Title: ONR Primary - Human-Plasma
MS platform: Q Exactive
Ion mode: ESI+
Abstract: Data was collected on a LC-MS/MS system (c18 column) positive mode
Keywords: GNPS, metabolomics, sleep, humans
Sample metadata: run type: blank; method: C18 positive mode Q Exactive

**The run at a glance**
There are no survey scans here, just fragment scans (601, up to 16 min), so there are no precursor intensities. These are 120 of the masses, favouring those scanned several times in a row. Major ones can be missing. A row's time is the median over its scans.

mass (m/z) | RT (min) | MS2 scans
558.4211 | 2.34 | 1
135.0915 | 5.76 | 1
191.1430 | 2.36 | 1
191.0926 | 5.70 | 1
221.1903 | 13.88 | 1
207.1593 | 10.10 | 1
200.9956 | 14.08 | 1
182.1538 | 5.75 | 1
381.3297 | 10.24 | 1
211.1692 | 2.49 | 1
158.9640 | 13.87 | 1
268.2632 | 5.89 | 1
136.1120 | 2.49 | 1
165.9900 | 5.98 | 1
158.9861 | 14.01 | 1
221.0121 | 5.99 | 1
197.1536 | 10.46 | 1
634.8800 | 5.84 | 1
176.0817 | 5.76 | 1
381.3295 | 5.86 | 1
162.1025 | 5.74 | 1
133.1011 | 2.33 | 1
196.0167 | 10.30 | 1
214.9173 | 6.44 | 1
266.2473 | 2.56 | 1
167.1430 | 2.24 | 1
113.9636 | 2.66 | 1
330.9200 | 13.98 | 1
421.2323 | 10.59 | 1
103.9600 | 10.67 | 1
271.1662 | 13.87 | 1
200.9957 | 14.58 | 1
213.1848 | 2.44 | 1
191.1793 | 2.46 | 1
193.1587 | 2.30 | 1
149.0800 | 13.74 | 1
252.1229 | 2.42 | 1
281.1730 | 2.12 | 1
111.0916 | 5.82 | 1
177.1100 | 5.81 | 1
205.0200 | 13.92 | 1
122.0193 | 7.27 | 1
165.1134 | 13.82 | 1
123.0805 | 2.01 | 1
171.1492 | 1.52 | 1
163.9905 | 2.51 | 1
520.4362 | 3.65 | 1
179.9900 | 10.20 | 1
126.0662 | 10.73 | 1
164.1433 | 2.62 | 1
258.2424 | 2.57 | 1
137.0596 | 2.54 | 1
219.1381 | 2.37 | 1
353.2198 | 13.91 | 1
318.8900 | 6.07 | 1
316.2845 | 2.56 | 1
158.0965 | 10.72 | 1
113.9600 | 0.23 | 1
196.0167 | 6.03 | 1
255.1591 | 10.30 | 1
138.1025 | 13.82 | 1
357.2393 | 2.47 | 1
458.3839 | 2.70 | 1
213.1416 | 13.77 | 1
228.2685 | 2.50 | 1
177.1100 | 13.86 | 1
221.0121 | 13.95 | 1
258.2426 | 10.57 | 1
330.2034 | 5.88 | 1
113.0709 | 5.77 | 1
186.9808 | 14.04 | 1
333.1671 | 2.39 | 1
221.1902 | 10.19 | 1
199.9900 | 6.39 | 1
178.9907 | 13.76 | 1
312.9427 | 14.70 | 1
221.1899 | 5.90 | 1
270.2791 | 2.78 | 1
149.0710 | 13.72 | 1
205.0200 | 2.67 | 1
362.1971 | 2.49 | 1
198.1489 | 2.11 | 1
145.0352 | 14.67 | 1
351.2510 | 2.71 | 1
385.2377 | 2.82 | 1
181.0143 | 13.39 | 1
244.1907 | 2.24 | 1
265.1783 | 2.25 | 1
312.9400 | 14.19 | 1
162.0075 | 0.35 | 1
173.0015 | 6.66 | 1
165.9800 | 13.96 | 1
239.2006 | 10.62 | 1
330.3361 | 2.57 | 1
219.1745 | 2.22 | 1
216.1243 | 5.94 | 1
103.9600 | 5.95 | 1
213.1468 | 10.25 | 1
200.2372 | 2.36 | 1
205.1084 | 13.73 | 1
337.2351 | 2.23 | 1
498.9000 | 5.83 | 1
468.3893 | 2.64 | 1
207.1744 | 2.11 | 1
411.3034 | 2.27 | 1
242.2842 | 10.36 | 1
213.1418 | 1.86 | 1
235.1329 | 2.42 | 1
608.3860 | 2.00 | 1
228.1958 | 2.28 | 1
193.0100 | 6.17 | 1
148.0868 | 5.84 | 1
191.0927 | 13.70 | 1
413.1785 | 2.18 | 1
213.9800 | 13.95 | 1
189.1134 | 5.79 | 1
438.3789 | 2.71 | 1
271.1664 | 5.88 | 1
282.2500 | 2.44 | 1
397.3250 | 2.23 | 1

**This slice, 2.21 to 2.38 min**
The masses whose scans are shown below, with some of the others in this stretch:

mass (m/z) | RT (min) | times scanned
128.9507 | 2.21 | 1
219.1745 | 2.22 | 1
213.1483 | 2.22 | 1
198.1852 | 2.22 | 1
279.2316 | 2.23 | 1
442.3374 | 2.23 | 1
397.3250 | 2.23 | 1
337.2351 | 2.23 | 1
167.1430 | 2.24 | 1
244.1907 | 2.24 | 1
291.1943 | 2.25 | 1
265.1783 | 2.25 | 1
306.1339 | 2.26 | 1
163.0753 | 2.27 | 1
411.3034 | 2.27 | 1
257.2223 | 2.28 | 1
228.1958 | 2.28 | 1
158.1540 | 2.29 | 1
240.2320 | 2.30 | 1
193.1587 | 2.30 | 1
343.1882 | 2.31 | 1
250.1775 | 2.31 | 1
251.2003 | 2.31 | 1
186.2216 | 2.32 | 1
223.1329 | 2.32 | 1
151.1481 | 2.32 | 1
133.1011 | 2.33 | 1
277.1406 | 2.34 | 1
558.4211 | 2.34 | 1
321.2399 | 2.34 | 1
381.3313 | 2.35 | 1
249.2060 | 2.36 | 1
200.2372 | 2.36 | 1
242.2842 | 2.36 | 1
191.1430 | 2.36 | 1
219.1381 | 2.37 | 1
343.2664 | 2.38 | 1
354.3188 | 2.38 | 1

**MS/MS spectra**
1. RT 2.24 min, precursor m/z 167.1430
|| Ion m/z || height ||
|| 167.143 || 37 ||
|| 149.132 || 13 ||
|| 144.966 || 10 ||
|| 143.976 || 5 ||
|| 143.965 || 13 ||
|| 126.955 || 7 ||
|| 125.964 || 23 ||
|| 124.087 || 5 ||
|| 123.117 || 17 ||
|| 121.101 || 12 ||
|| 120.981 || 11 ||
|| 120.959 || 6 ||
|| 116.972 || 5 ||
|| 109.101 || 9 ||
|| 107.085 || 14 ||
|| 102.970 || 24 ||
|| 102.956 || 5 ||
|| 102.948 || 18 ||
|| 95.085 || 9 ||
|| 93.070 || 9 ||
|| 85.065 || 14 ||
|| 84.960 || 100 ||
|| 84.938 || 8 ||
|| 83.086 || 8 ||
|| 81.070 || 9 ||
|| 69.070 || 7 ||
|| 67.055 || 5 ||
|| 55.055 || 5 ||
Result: Likely inorganic or metal-containing ion.

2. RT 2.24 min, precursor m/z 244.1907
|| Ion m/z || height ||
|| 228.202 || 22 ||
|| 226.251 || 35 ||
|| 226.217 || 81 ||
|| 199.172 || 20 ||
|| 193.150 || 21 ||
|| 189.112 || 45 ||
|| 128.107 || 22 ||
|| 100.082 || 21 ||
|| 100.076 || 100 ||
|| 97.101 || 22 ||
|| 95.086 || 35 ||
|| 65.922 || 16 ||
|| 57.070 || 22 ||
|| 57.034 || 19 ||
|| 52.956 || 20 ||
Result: Best ion formula, uncertain: C13H26NO3+.

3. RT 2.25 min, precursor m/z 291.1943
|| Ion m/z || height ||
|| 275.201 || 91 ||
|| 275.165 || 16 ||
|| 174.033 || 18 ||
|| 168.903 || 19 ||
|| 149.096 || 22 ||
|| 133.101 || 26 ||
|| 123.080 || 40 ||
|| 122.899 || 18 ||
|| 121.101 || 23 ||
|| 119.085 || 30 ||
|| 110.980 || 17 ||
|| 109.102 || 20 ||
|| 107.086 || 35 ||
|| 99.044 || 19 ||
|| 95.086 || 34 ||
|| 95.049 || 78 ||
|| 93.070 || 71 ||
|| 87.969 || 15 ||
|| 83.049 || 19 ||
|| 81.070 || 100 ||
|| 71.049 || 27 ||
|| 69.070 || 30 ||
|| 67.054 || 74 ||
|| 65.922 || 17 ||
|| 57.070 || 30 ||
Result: Best ion formula, uncertain: C18H27O3+.
Assigned peaks: m/z 57.070 C4H9+; m/z 67.054 C5H7+; m/z 69.070 C5H9+; m/z 71.049 C4H7O+; m/z 81.070 C6H9+; m/z 83.049 C5H7O+; m/z 93.070 C7H9+; m/z 95.049 C6H7O+; m/z 95.086 C7H11+; m/z 99.044 C5H7O2+; m/z 107.086 C8H11+; m/z 109.102 C8H13+; m/z 119.085 C9H11+; m/z 121.101 C9H13+; m/z 123.080 C8H11O+; m/z 133.101 C10H13+; m/z 149.096 C10H13O+; m/z 275.165 C17H23O3+ (loss of CH4)

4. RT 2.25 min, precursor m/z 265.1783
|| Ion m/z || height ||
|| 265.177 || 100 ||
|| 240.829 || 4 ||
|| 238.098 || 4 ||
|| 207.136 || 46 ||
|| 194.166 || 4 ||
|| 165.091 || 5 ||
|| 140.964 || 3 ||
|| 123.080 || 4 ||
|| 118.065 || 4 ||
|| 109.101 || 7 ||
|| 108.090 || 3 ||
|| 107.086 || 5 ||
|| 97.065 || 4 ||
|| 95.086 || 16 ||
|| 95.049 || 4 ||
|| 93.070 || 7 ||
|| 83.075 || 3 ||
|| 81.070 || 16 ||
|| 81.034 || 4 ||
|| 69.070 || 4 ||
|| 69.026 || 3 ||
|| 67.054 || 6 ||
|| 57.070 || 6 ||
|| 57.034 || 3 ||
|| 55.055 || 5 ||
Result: Best ion formula, uncertain: C14H26NaO3+. A better scan would help confirm this.
Assigned peaks: m/z 55.055 C4H7+; m/z 57.034 C3H5O+; m/z 57.070 C4H9+; m/z 67.054 C5H7+; m/z 69.070 C5H9+; m/z 81.034 C5H5O+; m/z 81.070 C6H9+; m/z 93.070 C7H9+; m/z 95.049 C6H7O+; m/z 95.086 C7H11+; m/z 97.065 C6H9O+; m/z 107.086 C8H11+; m/z 109.101 C8H13+; m/z 123.080 C8H11O+; m/z 207.136 C11H20NaO2+ (loss of C3H6O); m/z 265.177 precursor

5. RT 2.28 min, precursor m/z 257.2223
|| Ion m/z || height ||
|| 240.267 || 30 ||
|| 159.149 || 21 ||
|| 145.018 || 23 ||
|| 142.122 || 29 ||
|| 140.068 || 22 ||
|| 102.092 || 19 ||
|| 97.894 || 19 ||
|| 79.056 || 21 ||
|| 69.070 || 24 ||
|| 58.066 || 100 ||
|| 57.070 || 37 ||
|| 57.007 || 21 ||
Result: C14H29N2O2+; most likely C14H28N2O2 as [M+H]+. No structure assigned.
Assigned peaks: m/z 57.070 C4H9+; m/z 58.066 C3H8N+; m/z 69.070 C5H9+; m/z 102.092 C5H12NO+; m/z 142.122 C8H16NO+; m/z 159.149 C8H19N2O+ (loss of C6H10O)

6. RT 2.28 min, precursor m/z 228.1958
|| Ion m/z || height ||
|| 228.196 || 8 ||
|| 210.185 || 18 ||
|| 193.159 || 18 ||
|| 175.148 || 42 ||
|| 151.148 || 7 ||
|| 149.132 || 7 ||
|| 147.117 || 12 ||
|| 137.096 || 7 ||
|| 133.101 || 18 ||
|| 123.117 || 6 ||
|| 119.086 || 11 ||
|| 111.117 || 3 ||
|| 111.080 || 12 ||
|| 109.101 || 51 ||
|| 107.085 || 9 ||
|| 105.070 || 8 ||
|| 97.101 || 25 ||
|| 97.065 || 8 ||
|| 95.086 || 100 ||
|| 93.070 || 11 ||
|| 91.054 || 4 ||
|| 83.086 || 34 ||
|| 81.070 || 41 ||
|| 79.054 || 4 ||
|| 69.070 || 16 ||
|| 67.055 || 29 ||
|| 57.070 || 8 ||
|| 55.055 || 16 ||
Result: Composition C13H26NO2+; not identified further.
Assigned peaks: m/z 55.055 C4H7+; m/z 57.070 C4H9+; m/z 67.055 C5H7+; m/z 69.070 C5H9+; m/z 81.070 C6H9+; m/z 83.086 C6H11+; m/z 93.070 C7H9+; m/z 95.086 C7H11+; m/z 97.065 C6H9O+; m/z 97.101 C7H13+; m/z 105.070 C8H9+; m/z 107.085 C8H11+; m/z 109.101 C8H13+; m/z 111.080 C7H11O+; m/z 119.086 C9H11+; m/z 123.117 C9H15+; m/z 133.101 C10H13+; m/z 147.117 C11H15+; m/z 149.132 C11H17+; m/z 151.148 C11H19+ (loss of C2H7NO2); m/z 175.148 C13H19+ (loss of 2 H2O + NH3); m/z 193.159 C13H21O+ (loss of H2O + NH3); m/z 210.185 C13H24NO+ (loss of H2O); m/z 228.196 precursor

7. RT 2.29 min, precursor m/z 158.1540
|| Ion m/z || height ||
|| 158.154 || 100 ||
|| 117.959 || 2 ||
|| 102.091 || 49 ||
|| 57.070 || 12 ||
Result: C9H20NO+; most likely C9H19NO as [M+H]+. No structure assigned.
Assigned peaks: m/z 57.070 C4H9+; m/z 102.091 C5H12NO+ (loss of C4H8); m/z 158.154 precursor

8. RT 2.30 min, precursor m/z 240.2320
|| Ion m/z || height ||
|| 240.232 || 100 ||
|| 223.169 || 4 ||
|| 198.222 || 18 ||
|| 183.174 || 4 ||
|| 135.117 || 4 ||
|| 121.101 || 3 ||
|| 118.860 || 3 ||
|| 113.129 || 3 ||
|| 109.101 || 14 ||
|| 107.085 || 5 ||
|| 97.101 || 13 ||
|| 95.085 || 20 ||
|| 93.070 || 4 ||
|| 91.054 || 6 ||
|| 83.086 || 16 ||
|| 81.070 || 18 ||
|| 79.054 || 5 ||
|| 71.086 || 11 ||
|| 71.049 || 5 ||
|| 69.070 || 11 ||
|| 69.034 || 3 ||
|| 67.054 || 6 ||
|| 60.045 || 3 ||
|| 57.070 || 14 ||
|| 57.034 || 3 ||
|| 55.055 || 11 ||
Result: Composition C15H30NO+; not identified further.
Assigned peaks: m/z 55.055 C4H7+; m/z 57.034 C3H5O+; m/z 57.070 C4H9+; m/z 60.045 C2H6NO+; m/z 67.054 C5H7+; m/z 69.034 C4H5O+; m/z 69.070 C5H9+; m/z 71.049 C4H7O+; m/z 71.086 C5H11+; m/z 79.054 C6H7+; m/z 81.070 C6H9+; m/z 83.086 C6H11+; m/z 91.054 C7H7+; m/z 93.070 C7H9+; m/z 95.085 C7H11+; m/z 97.101 C7H13+; m/z 107.085 C8H11+; m/z 109.101 C8H13+; m/z 121.101 C9H13+; m/z 183.174 C12H23O+ (loss of C3H7N); m/z 198.222 C13H28N+ (loss of C2H2O); m/z 240.232 precursor

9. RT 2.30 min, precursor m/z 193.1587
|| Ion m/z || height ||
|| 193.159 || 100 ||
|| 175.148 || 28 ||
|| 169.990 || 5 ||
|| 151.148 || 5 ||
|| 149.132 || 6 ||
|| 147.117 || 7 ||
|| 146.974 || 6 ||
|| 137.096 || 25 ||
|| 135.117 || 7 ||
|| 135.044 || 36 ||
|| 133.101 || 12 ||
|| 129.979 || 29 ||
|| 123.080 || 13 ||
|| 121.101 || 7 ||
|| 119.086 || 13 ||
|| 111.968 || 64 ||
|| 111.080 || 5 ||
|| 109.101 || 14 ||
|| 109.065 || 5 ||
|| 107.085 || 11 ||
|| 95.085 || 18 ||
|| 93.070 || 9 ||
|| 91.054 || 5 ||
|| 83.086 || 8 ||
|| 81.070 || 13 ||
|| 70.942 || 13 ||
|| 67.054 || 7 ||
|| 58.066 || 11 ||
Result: Composition C13H21O+; not identified further. Possibly formed in the source.
Assigned peaks: m/z 67.054 C5H7+; m/z 81.070 C6H9+; m/z 83.086 C6H11+; m/z 91.054 C7H7+; m/z 93.070 C7H9+; m/z 95.085 C7H11+ (loss of C6H10O); m/z 107.085 C8H11+ (loss of C5H10O); m/z 109.065 C7H9O+ (loss of C6H12); m/z 109.101 C8H13+ (loss of C5H8O); m/z 111.080 C7H11O+ (loss of C6H10); m/z 119.086 C9H11+ (loss of C4H10O); m/z 121.101 C9H13+ (loss of C4H8O); m/z 123.080 C8H11O+ (loss of C5H10); m/z 133.101 C10H13+ (loss of C3H8O); m/z 135.117 C10H15+ (loss of C3H6O); m/z 137.096 C9H13O+ (loss of C4H8); m/z 147.117 C11H15+ (loss of C2H6O); m/z 149.132 C11H17+ (loss of C2H4O); m/z 151.148 C11H19+ (loss of C2H2O); m/z 175.148 C13H19+ (loss of H2O); m/z 193.159 precursor

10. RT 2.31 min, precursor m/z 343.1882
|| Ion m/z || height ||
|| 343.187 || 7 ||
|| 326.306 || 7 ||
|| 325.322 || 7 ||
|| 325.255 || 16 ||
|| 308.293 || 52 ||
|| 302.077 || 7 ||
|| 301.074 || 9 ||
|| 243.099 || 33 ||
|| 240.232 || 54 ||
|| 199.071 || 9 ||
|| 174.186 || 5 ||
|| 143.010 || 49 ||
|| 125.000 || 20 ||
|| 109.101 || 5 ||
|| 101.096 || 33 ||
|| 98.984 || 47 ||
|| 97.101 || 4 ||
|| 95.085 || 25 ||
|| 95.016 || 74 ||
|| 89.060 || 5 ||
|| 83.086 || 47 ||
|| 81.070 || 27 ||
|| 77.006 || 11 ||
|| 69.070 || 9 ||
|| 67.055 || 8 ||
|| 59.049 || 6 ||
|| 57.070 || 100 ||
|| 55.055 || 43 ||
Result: Best ion formula, uncertain: C14H32O7P+.
Assigned peaks: m/z 55.055 C4H7+; m/z 57.070 C4H9+; m/z 59.049 C3H7O+; m/z 67.055 C5H7+; m/z 69.070 C5H9+; m/z 81.070 C6H9+; m/z 83.086 C6H11+; m/z 89.060 C4H9O2+; m/z 95.085 C7H11+; m/z 97.101 C7H13+; m/z 98.984 H4O4P+; m/z 101.096 C6H13O+; m/z 109.101 C8H13+; m/z 125.000 C2H6O4P+; m/z 143.010 C2H8O5P+; m/z 243.099 C8H20O6P+; m/z 343.187 precursor

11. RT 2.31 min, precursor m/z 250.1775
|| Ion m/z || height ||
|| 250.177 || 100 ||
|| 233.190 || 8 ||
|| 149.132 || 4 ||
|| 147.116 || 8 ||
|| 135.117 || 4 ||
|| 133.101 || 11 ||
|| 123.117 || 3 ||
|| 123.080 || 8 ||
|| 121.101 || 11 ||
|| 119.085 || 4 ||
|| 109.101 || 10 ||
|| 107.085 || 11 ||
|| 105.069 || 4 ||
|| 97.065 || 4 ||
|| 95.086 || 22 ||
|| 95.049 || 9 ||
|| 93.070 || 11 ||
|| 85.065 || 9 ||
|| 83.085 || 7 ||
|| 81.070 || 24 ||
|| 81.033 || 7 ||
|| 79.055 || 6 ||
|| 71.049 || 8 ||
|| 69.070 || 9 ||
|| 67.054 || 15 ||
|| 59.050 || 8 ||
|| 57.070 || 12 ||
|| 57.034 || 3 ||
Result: [M+Na]+ of C13H25NO2; a weak lead is 13-aminotridec-8-enoic acid, NCCCCC=CCCCCCCC(=O)O or something close to it. Likely class: Fatty Acyls. This ion alone may not settle the call.
Assigned peaks: m/z 57.034 C3H5O+; m/z 57.070 C4H9+; m/z 59.050 C3H7O+; m/z 67.054 C5H7+; m/z 69.070 C5H9+; m/z 71.049 C4H7O+; m/z 79.055 C6H7+; m/z 81.033 C5H5O+; m/z 81.070 C6H9+; m/z 83.085 C6H11+; m/z 85.065 C5H9O+; m/z 93.070 C7H9+; m/z 95.049 C6H7O+; m/z 95.086 C7H11+; m/z 97.065 C6H9O+; m/z 105.069 C8H9+; m/z 107.085 C8H11+; m/z 109.101 C8H13+; m/z 119.085 C9H11+; m/z 121.101 C9H13+; m/z 123.080 C8H11O+; m/z 123.117 C9H15+; m/z 133.101 C10H13+; m/z 135.117 C10H15+; m/z 147.116 C11H15+; m/z 149.132 C11H17+; m/z 250.177 precursor

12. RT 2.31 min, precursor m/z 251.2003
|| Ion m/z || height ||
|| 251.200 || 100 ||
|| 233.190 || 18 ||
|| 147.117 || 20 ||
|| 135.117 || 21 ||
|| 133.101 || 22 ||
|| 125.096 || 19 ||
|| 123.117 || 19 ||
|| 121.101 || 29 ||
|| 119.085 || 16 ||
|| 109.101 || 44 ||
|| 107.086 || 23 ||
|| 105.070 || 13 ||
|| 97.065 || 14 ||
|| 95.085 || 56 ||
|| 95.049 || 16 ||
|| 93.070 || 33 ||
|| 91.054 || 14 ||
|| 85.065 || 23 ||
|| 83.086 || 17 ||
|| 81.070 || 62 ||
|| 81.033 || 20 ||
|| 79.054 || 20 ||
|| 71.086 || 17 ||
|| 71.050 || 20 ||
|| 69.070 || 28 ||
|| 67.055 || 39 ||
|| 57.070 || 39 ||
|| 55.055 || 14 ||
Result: Composition C16H27O2+; not identified further.
Assigned peaks: m/z 55.055 C4H7+; m/z 57.070 C4H9+; m/z 67.055 C5H7+; m/z 69.070 C5H9+; m/z 71.050 C4H7O+; m/z 71.086 C5H11+; m/z 79.054 C6H7+; m/z 81.033 C5H5O+; m/z 81.070 C6H9+; m/z 83.086 C6H11+; m/z 85.065 C5H9O+; m/z 91.054 C7H7+; m/z 93.070 C7H9+; m/z 95.049 C6H7O+; m/z 95.085 C7H11+; m/z 97.065 C6H9O+; m/z 105.070 C8H9+; m/z 107.086 C8H11+; m/z 109.101 C8H13+; m/z 119.085 C9H11+; m/z 121.101 C9H13+; m/z 123.117 C9H15+; m/z 125.096 C8H13O+; m/z 133.101 C10H13+; m/z 135.117 C10H15+; m/z 147.117 C11H15+; m/z 233.190 C16H25O+ (loss of H2O); m/z 251.200 precursor

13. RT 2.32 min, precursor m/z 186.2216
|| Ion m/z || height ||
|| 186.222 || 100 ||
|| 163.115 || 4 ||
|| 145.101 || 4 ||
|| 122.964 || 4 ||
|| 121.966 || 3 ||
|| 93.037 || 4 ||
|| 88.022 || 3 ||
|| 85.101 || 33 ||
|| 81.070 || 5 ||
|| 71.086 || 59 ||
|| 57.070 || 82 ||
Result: Composition C12H28N+; not identified further.
Assigned peaks: m/z 57.070 C4H9+; m/z 71.086 C5H11+; m/z 85.101 C6H13+; m/z 186.222 precursor

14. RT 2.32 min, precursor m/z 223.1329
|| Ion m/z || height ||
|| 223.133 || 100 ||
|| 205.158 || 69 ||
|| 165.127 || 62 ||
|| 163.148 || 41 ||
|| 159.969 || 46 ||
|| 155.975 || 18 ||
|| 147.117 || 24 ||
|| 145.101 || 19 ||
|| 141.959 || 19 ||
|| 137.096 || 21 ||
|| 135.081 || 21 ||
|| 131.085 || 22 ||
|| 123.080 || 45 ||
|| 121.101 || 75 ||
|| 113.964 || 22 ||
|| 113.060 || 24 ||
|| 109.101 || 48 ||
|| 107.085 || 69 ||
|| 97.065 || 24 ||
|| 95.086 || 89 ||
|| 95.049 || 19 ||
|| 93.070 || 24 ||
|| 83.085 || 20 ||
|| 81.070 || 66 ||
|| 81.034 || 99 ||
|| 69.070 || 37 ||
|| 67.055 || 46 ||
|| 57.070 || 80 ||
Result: Composition C13H19O3+; not identified further.
Assigned peaks: m/z 57.070 C4H9+; m/z 67.055 C5H7+; m/z 69.070 C5H9+; m/z 81.034 C5H5O+; m/z 81.070 C6H9+; m/z 83.085 C6H11+; m/z 93.070 C7H9+; m/z 95.049 C6H7O+; m/z 95.086 C7H11+; m/z 97.065 C6H9O+; m/z 107.085 C8H11+; m/z 109.101 C8H13+; m/z 113.060 C6H9O2+; m/z 121.101 C9H13+; m/z 123.080 C8H11O+; m/z 131.085 C10H11+ (loss of C3H8O3); m/z 135.081 C9H11O+ (loss of C4H8O2); m/z 137.096 C9H13O+ (loss of C4H6O2); m/z 145.101 C11H13+ (loss of C2H6O3); m/z 147.117 C11H15+ (loss of C2H4O3); m/z 165.127 C11H17O+ (loss of C2H2O2); m/z 223.133 precursor

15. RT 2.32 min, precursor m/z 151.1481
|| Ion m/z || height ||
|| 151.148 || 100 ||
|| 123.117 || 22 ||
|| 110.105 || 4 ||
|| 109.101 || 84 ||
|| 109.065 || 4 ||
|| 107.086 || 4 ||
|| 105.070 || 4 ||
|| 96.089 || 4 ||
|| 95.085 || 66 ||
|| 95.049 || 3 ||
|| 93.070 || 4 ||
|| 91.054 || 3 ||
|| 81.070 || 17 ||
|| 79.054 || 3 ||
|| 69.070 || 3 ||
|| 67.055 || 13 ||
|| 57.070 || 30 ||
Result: Composition C11H19+; not identified further.
Assigned peaks: m/z 57.070 C4H9+ (loss of C7H10); m/z 67.055 C5H7+ (loss of C6H12); m/z 81.070 C6H9+ (loss of C5H10); m/z 93.070 C7H9+ (loss of C4H10); m/z 95.085 C7H11+ (loss of C4H8); m/z 107.086 C8H11+ (loss of C3H8); m/z 109.101 C8H13+ (loss of C3H6); m/z 123.117 C9H15+ (loss of C2H4); m/z 151.148 precursor

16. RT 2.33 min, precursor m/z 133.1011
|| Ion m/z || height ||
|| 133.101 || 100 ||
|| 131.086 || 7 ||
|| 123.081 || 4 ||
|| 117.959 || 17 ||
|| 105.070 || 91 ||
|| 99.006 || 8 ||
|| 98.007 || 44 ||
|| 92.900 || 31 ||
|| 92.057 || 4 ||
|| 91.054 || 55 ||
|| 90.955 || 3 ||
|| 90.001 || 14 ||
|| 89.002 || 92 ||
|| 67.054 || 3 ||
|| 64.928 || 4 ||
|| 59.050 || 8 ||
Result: Composition C10H13+; not identified further.

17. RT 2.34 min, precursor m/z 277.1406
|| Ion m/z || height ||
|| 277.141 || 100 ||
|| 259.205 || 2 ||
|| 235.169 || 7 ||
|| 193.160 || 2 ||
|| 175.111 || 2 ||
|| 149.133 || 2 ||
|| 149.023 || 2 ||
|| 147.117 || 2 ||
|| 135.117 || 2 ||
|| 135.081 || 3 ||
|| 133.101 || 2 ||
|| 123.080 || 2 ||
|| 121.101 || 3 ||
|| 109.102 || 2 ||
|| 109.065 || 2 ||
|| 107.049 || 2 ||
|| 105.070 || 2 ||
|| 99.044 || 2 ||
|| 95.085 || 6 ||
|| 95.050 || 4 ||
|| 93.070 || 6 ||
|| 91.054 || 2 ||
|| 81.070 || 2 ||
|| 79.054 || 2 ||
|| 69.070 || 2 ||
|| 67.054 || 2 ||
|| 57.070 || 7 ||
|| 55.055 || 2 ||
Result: C14H22NaO4+; most likely C14H22O4 as [M+Na]+. No structure assigned. This ion alone may not settle the call.
Assigned peaks: m/z 55.055 C4H7+; m/z 57.070 C4H9+; m/z 67.054 C5H7+; m/z 69.070 C5H9+; m/z 79.054 C6H7+; m/z 81.070 C6H9+; m/z 91.054 C7H7+; m/z 93.070 C7H9+; m/z 95.050 C6H7O+; m/z 95.085 C7H11+; m/z 99.044 C5H7O2+; m/z 105.070 C8H9+; m/z 107.049 C7H7O+; m/z 109.065 C7H9O+; m/z 109.102 C8H13+; m/z 121.101 C9H13+; m/z 123.080 C8H11O+; m/z 133.101 C10H13+; m/z 135.081 C9H11O+; m/z 135.117 C10H15+; m/z 147.117 C11H15+; m/z 149.133 C11H17+; m/z 175.111 C12H15O+; m/z 277.141 precursor

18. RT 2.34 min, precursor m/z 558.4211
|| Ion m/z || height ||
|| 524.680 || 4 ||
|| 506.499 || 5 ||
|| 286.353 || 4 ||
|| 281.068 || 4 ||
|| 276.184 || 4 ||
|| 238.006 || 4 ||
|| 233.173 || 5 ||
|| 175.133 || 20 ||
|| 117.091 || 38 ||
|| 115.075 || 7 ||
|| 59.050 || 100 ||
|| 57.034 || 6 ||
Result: PPG (9), CC(O)COC(C)COC(C)COC(C)COC(C)COC(C)COC(C)COC(C)COC(C)CO; C27H56O10, [M+NH4]+. No standard was run. Likely class: Organooxygen compounds.
Structure candidates for C27H56O10 [M+NH4]+, most likely first: PPG (9), CC(O)COC(C)COC(C)COC(C)COC(C)COC(C)COC(C)COC(C)COC(C)CO, p=96%; something else, p=4%
Assigned peaks: m/z 57.034 C3H5O+; m/z 59.050 C3H7O+; m/z 115.075 C6H11O2+; m/z 117.091 C6H13O2+; m/z 175.133 C9H19O3+

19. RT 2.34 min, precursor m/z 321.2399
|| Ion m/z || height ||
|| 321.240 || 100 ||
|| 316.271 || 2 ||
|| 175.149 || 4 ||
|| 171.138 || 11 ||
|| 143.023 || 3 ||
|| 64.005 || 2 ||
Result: Best ion formula, uncertain: C18H34NaO3+.
Assigned peaks: m/z 171.138 C10H19O2+; m/z 175.149 C13H19+; m/z 321.240 precursor

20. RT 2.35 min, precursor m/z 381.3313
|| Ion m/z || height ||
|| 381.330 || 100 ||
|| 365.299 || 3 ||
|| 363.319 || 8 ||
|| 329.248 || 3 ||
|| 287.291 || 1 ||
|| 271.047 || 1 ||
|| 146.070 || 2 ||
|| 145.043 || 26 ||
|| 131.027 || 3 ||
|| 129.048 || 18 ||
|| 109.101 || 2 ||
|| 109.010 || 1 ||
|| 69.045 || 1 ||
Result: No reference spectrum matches. No confident formula.

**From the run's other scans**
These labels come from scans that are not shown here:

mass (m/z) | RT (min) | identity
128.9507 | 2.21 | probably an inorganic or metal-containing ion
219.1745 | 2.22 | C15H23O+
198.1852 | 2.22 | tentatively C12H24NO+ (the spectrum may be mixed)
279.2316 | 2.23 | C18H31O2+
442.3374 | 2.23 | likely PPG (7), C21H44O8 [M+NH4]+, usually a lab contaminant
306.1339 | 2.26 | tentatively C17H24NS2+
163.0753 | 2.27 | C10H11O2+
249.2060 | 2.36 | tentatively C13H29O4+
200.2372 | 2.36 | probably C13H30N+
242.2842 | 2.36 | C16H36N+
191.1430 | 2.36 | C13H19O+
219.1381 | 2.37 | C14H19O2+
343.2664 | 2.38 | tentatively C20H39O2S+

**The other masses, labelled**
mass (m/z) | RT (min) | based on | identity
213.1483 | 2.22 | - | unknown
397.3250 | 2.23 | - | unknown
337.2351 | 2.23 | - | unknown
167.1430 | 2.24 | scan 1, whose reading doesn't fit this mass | unknown
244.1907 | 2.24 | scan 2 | tentatively C13H26NO3+
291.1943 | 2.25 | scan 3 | tentatively C18H27O3+
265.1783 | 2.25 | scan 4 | tentatively C14H26NaO3+
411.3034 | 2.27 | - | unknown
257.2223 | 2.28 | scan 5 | probably C14H28N2O2 [M+H]+
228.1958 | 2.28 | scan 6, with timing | probably [M+H]+ of the molecule that gives 250.1775 (tentatively 13-aminotridec-8-enoic acid or an isomer)
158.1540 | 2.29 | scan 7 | probably C9H19NO [M+H]+
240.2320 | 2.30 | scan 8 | C15H30NO+
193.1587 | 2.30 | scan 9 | C13H21O+
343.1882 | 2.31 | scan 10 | tentatively C14H32O7P+
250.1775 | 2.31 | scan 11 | tentatively 13-aminotridec-8-enoic acid or an isomer, C13H25NO2 [M+Na]+
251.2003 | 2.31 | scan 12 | C16H27O2+
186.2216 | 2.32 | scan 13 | C12H28N+
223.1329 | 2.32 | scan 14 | C13H19O3+
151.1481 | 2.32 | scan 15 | C11H19+
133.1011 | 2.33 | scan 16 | probably C10H13+
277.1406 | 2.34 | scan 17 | probably C14H22O4 [M+Na]+
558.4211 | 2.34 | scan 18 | PPG (9), C27H56O10 [M+NH4]+, usually a lab contaminant
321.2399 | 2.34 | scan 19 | tentatively C18H34NaO3+
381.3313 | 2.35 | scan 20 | unknown
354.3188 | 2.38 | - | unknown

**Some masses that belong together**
- At 2.31 min, 2 masses probably come from one molecule, tentatively 13-aminotridec-8-enoic acid or an isomer (C13H25NO2): 250.1775 [M+Na]+ and 228.1958 [M+H]+.